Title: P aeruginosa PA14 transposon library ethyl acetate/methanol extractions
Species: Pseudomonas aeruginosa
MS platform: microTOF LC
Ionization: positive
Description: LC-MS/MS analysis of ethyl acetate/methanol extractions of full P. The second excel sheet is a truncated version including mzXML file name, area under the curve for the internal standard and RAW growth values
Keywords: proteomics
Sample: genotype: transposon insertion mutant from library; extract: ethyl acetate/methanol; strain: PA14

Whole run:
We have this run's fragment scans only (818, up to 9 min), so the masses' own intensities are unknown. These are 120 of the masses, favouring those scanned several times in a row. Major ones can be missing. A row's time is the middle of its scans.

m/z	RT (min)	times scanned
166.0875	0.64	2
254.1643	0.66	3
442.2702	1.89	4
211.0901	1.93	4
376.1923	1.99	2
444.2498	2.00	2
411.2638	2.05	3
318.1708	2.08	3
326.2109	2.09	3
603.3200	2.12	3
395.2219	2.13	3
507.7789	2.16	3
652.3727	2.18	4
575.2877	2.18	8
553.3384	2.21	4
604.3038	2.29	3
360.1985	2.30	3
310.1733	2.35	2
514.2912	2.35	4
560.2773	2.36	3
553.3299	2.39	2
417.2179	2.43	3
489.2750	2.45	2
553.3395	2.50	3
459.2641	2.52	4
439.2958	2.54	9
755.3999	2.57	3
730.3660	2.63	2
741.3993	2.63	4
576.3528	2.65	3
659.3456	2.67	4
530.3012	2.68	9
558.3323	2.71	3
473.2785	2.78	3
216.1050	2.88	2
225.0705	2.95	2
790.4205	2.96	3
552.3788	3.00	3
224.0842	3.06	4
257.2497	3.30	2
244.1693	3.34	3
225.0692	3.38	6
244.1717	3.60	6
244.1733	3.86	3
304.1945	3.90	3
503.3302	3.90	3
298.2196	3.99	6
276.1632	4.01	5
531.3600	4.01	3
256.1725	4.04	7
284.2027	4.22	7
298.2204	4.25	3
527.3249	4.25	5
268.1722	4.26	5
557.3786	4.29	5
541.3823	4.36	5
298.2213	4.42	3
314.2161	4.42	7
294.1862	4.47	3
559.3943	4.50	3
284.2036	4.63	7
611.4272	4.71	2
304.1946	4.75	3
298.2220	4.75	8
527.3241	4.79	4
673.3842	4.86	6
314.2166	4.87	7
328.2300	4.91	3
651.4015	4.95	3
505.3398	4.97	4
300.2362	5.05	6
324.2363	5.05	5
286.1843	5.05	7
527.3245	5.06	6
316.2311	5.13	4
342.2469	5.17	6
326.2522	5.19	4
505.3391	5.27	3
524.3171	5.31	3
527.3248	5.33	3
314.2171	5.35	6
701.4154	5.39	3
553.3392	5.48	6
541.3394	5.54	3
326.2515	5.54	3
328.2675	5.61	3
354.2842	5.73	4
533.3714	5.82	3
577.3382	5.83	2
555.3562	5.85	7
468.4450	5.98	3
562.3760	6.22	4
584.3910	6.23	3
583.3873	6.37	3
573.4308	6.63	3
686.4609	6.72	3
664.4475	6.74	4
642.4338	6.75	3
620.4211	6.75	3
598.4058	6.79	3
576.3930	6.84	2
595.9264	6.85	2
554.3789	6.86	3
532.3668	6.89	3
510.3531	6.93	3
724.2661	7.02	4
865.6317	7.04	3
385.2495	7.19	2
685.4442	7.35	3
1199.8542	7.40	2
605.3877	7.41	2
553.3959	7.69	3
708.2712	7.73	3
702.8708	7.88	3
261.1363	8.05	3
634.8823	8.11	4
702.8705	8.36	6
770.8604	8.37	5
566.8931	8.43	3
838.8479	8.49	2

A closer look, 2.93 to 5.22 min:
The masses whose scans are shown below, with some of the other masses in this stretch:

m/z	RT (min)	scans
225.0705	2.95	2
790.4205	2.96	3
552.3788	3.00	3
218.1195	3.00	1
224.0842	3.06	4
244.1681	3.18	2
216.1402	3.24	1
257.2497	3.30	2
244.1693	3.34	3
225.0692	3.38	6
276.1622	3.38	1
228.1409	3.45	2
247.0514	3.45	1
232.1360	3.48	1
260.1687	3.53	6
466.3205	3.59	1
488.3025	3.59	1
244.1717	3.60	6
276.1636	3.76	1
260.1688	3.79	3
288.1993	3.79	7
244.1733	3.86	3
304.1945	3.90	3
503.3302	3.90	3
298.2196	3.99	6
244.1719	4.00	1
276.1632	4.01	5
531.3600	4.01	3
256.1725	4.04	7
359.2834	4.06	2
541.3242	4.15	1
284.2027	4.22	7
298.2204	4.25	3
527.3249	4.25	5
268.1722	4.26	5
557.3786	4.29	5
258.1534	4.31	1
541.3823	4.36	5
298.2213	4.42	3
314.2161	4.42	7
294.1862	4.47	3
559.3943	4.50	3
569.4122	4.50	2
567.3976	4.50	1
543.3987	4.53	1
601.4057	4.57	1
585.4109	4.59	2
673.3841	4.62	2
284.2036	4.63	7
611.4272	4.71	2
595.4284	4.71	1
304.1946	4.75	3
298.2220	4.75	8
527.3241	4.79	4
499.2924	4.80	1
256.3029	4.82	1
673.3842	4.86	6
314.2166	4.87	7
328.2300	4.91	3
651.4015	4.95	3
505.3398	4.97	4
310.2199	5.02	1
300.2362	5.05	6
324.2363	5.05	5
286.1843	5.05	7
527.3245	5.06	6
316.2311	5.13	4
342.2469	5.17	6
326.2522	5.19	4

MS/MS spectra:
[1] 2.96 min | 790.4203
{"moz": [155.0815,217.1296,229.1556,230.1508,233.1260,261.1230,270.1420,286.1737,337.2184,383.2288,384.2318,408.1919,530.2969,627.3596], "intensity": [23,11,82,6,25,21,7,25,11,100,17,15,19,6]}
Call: Best ion formula, uncertain: C41H56N7O9+. This scan alone may not settle the call.
Possible structures for C41H55N7O9 [M+H]+ (probability): CCC(C)C(NC(=O)C1CCCN1C(=O)CNC(=O)C1CCCN1C(=O)C(Cc1ccccc1)NC(=O)C1CCCN1C(=O)C(N)Cc1ccc(O)cc1)C(=O)O: 0.38; none of these: 0.62
Fragment ions: 155.0815 C7H11N2O2+; 217.1296 C8H17N4O3+; 229.1556 C11H21N2O3+; 230.1508 C10H20N3O3+; 261.1230 C14H17N2O3+

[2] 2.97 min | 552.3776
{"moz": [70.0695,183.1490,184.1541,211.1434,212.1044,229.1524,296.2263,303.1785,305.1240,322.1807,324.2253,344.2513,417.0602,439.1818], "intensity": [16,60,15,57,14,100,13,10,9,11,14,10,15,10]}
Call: Best ion formula, uncertain: C28H50N5O6+.
Possible structures for C28H49N5O6 [M+H]+ (probability): CCC(C)C(N)C(=O)N1CCCC1C(=O)NC(C(=O)N1CCCC1C(=O)NC(C(=O)O)C(C)CC)C(C)CC (in silico): 0.15; none of these: 0.85
Fragment ions: 183.1490 C10H19N2O+; 211.1434 C11H19N2O2+; 229.1524 C11H21N2O3+; 296.2263 C11H30N5O4+; 344.2513 C17H34N3O4+

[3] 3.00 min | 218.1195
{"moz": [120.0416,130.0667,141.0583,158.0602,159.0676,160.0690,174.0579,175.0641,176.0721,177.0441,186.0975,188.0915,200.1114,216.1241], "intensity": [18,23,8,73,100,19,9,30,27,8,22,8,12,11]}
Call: Likely formula C13H15NO2 ([M+H]+, ion C13H16NO2+).
Fragment ions: 130.0667 C9H8N+ (loss of C4H8O2); 158.0602 C10H8NO+ (loss of C3H8O); 176.0721 C10H10NO2+ (loss of C3H6)

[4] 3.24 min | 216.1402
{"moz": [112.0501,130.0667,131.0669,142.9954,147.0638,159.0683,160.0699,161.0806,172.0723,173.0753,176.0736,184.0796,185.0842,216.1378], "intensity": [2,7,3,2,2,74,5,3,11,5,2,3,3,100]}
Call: [M+H]+ of C14H17NO; a weak lead is 4-pentyl-1H-quinolin-2-one, CCCCCc1cc(=O)[nH]c2ccccc12 or something close to it. Likely class: Quinolines and derivatives. This scan alone may not settle the call.
Fragment ions: 130.0667 C9H8N+ (loss of C5H10O); 216.1378 C14H18NO+ precursor

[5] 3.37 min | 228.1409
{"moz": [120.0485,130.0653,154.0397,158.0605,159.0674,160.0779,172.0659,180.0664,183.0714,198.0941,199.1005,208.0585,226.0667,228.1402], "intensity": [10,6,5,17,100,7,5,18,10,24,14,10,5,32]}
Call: Likely formula C15H17NO ([M+H]+, ion C15H18NO+). This scan alone may not settle the call.
Possible structures for C15H17NO [M+H]+ (probability): 2-[(E)-3-methylpent-2-enyl]-1H-quinolin-4-one, CCC(C)=CCc1cc(=O)c2ccccc2[nH]1: 0.15; CCCC=CCc1cc(=O)c2ccccc2[nH]1 (in silico): 0.06; none of these: 0.79
Fragment ions: 130.0653 C9H8N+ (loss of C6H10O); 158.0605 C10H8NO+ (loss of C5H10); 228.1402 C15H18NO+ precursor

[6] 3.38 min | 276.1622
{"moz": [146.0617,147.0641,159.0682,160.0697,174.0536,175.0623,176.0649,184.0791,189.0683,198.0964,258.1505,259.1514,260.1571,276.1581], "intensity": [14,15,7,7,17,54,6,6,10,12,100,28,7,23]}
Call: Best ion formula, uncertain: C16H22NO3+.
Fragment ions: 146.0617 C9H8NO+; 174.0536 C10H8NO2+; 258.1505 C16H20NO2+ (loss of H2O); 276.1581 C16H22NO3+ precursor

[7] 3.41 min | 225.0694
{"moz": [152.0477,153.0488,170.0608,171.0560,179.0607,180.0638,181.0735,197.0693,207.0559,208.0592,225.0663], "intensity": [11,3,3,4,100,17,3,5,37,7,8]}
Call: [M+H]+ of C13H8N2O2: phenazine-1-carboxylic acid, O=C(O)c1cccc2nc3ccccc3nc12. Likely class: Diazanaphthalenes.
Possible structures for C13H8N2O2 [M+H]+ (probability): phenazine-1-carboxylic acid, O=C(O)c1cccc2nc3ccccc3nc12: 0.96; none of these: 0.04
Fragment ions: 152.0477 C11H6N+ (loss of C2H3NO2); 179.0607 C12H7N2+ (loss of CH2O2); 197.0693 C12H9N2O+ (loss of CO); 207.0559 C13H7N2O+ (loss of H2O); 225.0663 C13H9N2O2+ precursor

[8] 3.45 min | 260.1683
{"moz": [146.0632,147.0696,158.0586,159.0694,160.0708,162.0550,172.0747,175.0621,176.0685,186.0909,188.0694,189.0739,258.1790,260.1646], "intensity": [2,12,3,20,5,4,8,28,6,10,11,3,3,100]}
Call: Probably not a sample metabolite as such: calcium adduct ion, CaC15H26N+.

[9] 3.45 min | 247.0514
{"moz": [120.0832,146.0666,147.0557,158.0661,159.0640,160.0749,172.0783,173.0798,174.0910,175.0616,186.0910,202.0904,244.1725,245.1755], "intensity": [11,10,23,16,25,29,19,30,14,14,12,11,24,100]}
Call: Appears at about the same time as scan 7, and the two masses fit one molecule, C13H8N2O2, as [M+H]+ there and [M+Na]+ here. So this ion is probably C13H8N2NaO2+.

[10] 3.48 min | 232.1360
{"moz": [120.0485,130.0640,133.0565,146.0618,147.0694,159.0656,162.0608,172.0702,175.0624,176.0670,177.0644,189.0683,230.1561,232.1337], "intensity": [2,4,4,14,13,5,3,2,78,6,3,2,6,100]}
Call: Likely formula C14H17NO2 ([M+H]+, ion C14H18NO2+). Likely class: Quinolines and derivatives.
Possible structures for C14H17NO2 [M+H]+ (probability): 3-hydroxy-2-pentyl-1H-quinolin-4-one, CCCCCc1nc2ccccc2c(O)c1O (in silico): 0.14; none of these: 0.86
Fragment ions: 130.0640 C9H8N+; 146.0618 C9H8NO+ (loss of C5H10O); 232.1337 C14H18NO2+ precursor

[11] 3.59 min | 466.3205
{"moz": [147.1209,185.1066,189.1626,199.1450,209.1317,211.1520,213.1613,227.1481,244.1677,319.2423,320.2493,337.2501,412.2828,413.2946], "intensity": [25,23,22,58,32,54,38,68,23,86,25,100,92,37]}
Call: Likely glycocholic acid, CC(CCC(=O)NCC(=O)O)C1CCC2C3C(O)CC4CC(O)CCC4(C)C3CC(O)C12C (C26H43NO6, [M+H]+).
Possible structures for C26H43NO6 [M+H]+ (probability): glycocholic acid, CC(CCC(=O)NCC(=O)O)C1CCC2C3C(O)CC4CC(O)CCC4(C)C3CC(O)C12C: 0.83; none of these: 0.17
Fragment ions: 189.1626 C14H21+; 209.1317 C16H17+; 213.1613 C16H21+; 244.1677 C16H22NO+; 319.2423 C24H31+; 337.2501 C24H33O+; 412.2828 C26H38NO3+ (loss of 3 H2O)

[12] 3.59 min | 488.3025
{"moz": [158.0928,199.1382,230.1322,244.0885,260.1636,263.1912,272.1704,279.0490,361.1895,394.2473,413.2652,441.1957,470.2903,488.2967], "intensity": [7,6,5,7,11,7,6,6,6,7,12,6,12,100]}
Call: Appears at about the same time as scan 11, and the two masses fit one molecule, C26H43NO6, as [M+H]+ there and [M+Na]+ here. [M+Na]+ of C26H43NO6; probably glycocholic acid, CC(CCC(=O)NCC(=O)O)C1CCC2C3C(O)CC4CC(O)CCC4(C)C3CC(O)C12C or a near isomer. Likely class: Steroids and steroid derivatives. This scan alone may not settle the call.
Possible structures for C26H43NO6 [M+Na]+ (probability): glycocholic acid, CC(CCC(=O)NCC(=O)O)C1CCC2C3C(O)CC4CC(O)CCC4(C)C3CC(O)C12C: 0.29; glycohyocholic acid, CC(CCC(=O)NCC(=O)O)C1CCC2C3C(O)C(O)C4CC(O)CCC4(C)C3CCC12C: 0.09; CC(CCC(=O)NCC(=O)O)C1CCC2C3(O)CCC4CC(O)CCC4(C)C3CC(O)C12C: 0.04; CC(CCC(=O)O)C1CCC2C3C(O)CC4CC(OC(=O)CN)CCC4(C)C3CC(O)C12C: 0.03; none of these: 0.55
Fragment ions: 158.0928 C9H13NNa+; 413.2652 C24H38NaO4+ (loss of C2H5NO2); 470.2903 C26H41NNaO5+ (loss of H2O); 488.2967 C26H43NNaO6+ precursor

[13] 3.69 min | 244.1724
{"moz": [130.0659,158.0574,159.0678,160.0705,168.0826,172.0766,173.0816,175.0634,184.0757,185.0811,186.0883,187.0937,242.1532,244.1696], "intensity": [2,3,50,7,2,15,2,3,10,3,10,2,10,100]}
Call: Best ion formula, uncertain: C16H22NO+. This scan alone may not settle the call.
Fragment ions: 172.0766 C11H10NO+ (loss of C5H12); 244.1696 C16H22NO+ precursor

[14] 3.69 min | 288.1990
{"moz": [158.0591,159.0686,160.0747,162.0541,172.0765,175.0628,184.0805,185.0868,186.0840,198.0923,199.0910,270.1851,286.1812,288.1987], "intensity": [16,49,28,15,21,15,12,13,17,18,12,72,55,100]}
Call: Best ion formula, uncertain: C18H26NO2+.
Fragment ions: 158.0591 C10H8NO+; 160.0747 C10H10NO+; 162.0541 C9H8NO2+; 172.0765 C11H10NO+; 270.1851 C18H24NO+ (loss of H2O); 288.1987 C18H26NO2+ precursor

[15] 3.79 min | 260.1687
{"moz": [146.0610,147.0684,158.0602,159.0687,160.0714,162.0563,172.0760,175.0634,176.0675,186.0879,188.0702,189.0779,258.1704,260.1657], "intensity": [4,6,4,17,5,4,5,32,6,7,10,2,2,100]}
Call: Probably not a sample metabolite as such: calcium adduct ion, CaC15H26N+.

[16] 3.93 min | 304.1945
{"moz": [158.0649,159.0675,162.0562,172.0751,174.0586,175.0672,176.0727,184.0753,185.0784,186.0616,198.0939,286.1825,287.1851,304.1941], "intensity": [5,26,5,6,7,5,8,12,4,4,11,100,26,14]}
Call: Best ion formula, uncertain: C18H26NO3+.
Fragment ions: 162.0562 C9H8NO2+; 172.0751 C11H10NO+; 286.1825 C18H24NO2+ (loss of H2O); 304.1941 C18H26NO3+ precursor

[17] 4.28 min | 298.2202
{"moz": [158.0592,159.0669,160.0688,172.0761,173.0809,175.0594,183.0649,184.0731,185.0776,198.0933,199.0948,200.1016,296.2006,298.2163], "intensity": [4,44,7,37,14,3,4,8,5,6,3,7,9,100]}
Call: Best ion formula, uncertain: C20H28NO+. This scan alone may not settle the call.
Fragment ions: 158.0592 C10H8NO+; 172.0761 C11H10NO+; 198.0933 C13H12NO+; 298.2163 C20H28NO+ precursor

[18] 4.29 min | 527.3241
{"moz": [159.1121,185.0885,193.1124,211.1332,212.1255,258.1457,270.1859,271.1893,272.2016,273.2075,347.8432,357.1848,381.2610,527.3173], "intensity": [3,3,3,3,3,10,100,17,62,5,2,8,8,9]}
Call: Best ion formula, uncertain: C26H48NaO9+. This scan alone may not settle the call. Much of the strong signal is not assigned to this ion.

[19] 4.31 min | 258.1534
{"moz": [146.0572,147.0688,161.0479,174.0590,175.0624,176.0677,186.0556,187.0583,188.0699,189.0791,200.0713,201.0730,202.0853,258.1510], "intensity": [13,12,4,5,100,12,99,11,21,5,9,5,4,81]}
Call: Probably not a sample metabolite as such: calcium adduct ion, CaC13H25NNa+.

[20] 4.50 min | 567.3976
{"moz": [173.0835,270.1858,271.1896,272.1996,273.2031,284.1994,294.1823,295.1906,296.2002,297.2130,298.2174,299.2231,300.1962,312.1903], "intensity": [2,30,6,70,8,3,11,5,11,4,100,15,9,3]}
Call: Best ion formula, uncertain: C38H51N2O2+. This ion alone may not settle the call.
Fragment ions: 270.1858 C18H24NO+; 272.1996 C18H26NO+; 294.1823 C20H24NO+; 296.2002 C20H26NO+; 298.2174 C20H28NO+; 300.1962 C19H26NO2+

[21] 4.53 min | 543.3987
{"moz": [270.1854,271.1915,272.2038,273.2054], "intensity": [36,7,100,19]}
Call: Best ion formula, uncertain: C36H51N2O2+.
Fragment ions: 270.1854 C18H24NO+; 272.2038 C18H26NO+

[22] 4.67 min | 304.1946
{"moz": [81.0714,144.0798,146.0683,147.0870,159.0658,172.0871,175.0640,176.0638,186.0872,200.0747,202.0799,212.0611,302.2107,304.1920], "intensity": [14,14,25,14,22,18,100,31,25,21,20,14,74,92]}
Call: Best ion formula, uncertain: C18H26NO3+. This scan alone may not settle the call. Much of the strong signal is not assigned to this ion.

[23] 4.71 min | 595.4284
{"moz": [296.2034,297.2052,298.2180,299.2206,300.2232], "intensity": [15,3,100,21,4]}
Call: Best ion formula, uncertain: C40H55N2O2+. Likely class: Quinolines and derivatives.
Fragment ions: 296.2034 C20H26NO+; 298.2180 C20H28NO+

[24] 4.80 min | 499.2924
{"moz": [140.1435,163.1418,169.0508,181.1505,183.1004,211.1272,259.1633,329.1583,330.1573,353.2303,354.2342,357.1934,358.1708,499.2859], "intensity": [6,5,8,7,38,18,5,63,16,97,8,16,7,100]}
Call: [M+Na]+ of C24H44O9; a weak lead is CCCCCCCC(CC(=O)O)OC(=O)CC(CCCCC)OC1OC(C)C(O)C(O)C1O or something close to it. Likely class: Fatty Acyls.
Possible structures for C24H44O9 [M+Na]+ (probability): CCCCCCCC(CC(=O)O)OC(=O)CC(CCCCC)OC1OC(C)C(O)C(O)C1O: 0.14; CCCCCCCC(CC(=O)OC(CCCCC)CC(=O)O)OC1OC(C)C(O)C(O)C1O (in silico): 0.05; none of these: 0.81
Fragment ions: 169.0508 C8H9O4+; 353.2303 C18H34NaO5+; 357.1934 C18H29O7+; 499.2859 C24H44NaO9+ precursor

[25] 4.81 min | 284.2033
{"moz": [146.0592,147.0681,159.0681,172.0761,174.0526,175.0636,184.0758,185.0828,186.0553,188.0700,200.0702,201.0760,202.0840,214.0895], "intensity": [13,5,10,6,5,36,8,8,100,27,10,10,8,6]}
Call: Probably not a sample metabolite as such: calcium adduct ion, CaC13H30N3O+.

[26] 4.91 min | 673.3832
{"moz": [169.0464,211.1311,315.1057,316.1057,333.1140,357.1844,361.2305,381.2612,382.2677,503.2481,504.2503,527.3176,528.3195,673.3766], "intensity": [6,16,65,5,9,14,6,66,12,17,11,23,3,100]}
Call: [M+Na]+ of C32H58O13; a weak lead is Rha-Rha-C10-C10, CCCCCCCC(CC(=O)O)OC(=O)CC(CCCCCCC)OC1OC(C)C(O)C(O)C1OC1OC(C)C(O)C(O)C1O or something close to it. Likely class: Fatty Acyls.
Fragment ions: 169.0464 C6H10NaO4+; 361.2305 C20H34NaO4+; 527.3176 C26H48NaO9+; 673.3766 C32H58NaO13+ precursor

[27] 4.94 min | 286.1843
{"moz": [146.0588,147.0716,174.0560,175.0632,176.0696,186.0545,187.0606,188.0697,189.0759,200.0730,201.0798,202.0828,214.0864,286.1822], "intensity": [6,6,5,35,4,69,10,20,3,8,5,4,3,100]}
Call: Probably not a sample metabolite as such: calcium adduct ion, CaC15H29NNa+.

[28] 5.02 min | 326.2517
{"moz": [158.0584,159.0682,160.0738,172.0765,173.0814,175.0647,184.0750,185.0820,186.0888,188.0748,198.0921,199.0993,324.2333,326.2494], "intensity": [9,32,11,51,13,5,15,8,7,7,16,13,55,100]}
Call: Likely formula C22H31NO ([M+H]+, ion C22H32NO+). Likely class: Quinolines and derivatives.
Fragment ions: 158.0584 C10H8NO+; 172.0765 C11H10NO+; 184.0750 C12H10NO+; 198.0921 C13H12NO+; 326.2494 C22H32NO+ precursor

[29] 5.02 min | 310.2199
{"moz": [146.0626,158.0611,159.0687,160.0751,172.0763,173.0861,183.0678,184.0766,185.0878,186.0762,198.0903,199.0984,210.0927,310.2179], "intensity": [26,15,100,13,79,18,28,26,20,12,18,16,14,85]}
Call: Best ion formula, uncertain: C21H28NO+.
Fragment ions: 158.0611 C10H8NO+; 160.0751 C10H10NO+; 172.0763 C11H10NO+; 184.0766 C12H10NO+; 198.0903 C13H12NO+; 210.0927 C14H12NO+; 310.2179 C21H28NO+ precursor

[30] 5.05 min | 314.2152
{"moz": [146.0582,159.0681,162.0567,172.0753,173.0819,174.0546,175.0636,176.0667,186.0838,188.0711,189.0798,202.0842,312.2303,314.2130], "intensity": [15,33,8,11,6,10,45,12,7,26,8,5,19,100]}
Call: Best ion formula, uncertain: C20H28NO2+.
Possible structures for C20H27NO2 [M+H]+ (probability): 1-hydroxy-2-[(Z)-undec-4-enyl]quinolin-4-one, CCCCCCC=CCCCc1cc(=O)c2ccccc2n1O: 0.07; 1-methoxy-3-methyl-2-[(E)-non-2-enyl]quinolin-4-one, CCCCCCC=CCc1c(C)c(=O)c2ccccc2n1OC: 0.05; none of these: 0.88
Fragment ions: 146.0582 C9H8NO+; 162.0567 C9H8NO2+; 172.0753 C11H10NO+; 174.0546 C10H8NO2+; 188.0711 C11H10NO2+; 202.0842 C12H12NO2+; 314.2130 C20H28NO2+ precursor

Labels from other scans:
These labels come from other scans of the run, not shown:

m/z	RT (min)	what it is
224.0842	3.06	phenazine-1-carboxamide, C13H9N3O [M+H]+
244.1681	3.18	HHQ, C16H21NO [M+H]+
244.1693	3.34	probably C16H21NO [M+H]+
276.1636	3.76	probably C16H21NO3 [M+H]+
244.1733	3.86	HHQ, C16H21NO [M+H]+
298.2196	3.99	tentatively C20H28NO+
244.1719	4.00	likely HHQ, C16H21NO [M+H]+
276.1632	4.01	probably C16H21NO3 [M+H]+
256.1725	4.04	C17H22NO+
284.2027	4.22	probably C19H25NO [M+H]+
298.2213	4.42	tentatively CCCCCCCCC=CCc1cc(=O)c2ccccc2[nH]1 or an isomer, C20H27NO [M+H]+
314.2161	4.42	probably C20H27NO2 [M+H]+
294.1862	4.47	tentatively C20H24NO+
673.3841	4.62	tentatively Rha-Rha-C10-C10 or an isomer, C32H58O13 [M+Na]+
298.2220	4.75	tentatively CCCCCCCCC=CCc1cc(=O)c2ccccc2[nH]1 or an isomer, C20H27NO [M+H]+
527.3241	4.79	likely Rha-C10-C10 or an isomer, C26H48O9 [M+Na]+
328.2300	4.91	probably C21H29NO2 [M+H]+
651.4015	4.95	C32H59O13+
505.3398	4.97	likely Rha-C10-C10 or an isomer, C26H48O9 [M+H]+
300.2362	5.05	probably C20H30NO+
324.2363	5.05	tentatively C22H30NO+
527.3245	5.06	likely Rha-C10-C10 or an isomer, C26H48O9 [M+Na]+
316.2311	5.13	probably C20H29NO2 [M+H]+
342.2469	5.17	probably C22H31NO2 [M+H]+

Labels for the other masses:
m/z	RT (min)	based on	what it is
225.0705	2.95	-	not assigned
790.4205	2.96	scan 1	tentatively C41H56N7O9+
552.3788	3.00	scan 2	tentatively C28H50N5O6+
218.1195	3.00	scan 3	probably C13H15NO2 [M+H]+
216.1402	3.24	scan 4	tentatively 4-pentyl-1H-quinolin-2-one or an isomer, C14H17NO [M+H]+
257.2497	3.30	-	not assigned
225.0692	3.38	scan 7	phenazine-1-carboxylic acid, C13H8N2O2 [M+H]+
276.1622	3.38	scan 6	tentatively C16H22NO3+
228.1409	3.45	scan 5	probably C15H17NO [M+H]+
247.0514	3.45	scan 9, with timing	probably [M+Na]+ of the molecule that gives 225.0692 (phenazine-1-carboxylic acid)
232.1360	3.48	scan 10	probably C14H17NO2 [M+H]+
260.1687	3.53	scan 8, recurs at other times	probably a calcium adduct ion (perhaps background, or a peak's tail)
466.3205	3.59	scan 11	likely glycocholic acid, C26H43NO6 [M+H]+
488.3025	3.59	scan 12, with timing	probably [M+Na]+ of the molecule that gives 466.3205 (likely glycocholic acid)
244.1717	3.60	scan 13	tentatively C16H22NO+
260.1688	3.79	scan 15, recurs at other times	probably a calcium adduct ion (perhaps background, or a peak's tail)
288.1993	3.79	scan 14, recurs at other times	tentatively C18H26NO2+ (perhaps background, or a peak's tail)
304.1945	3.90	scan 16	tentatively C18H26NO3+
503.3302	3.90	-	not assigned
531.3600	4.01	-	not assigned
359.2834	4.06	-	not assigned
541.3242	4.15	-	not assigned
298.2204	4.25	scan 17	tentatively C20H28NO+
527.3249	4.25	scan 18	tentatively C26H48NaO9+ (the spectrum may be mixed)
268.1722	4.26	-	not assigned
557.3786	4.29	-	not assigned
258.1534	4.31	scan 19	probably a calcium adduct ion
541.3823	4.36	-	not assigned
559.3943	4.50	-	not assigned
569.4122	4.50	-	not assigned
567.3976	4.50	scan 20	tentatively C38H51N2O2+
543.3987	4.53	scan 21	tentatively C36H51N2O2+
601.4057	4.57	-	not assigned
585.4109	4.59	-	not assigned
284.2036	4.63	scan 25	probably a calcium adduct ion
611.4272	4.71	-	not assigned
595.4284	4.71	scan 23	tentatively C40H55N2O2+
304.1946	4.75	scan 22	tentatively C18H26NO3+ (the spectrum may be mixed)
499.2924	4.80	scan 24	tentatively CCCCCCCC(CC(=O)O)OC(=O)CC(CCCCC)OC1OC(C)C(O)C(O)C1O or an isomer, C24H44O9 [M+Na]+
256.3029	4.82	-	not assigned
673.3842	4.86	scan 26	tentatively Rha-Rha-C10-C10 or an isomer, C32H58O13 [M+Na]+
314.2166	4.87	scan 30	tentatively C20H28NO2+
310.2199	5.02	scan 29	tentatively C21H28NO+
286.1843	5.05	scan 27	probably a calcium adduct ion
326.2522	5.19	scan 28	probably C22H31NO [M+H]+

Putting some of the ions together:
- At 3.38 min, 2 masses probably come from one molecule, phenazine-1-carboxylic acid (C13H8N2O2): 225.0692 [M+H]+ and 247.0514 [M+Na]+.
- At 3.59 min, 2 masses probably come from one molecule, likely glycocholic acid (C26H43NO6): 466.3205 [M+H]+ and 488.3025 [M+Na]+.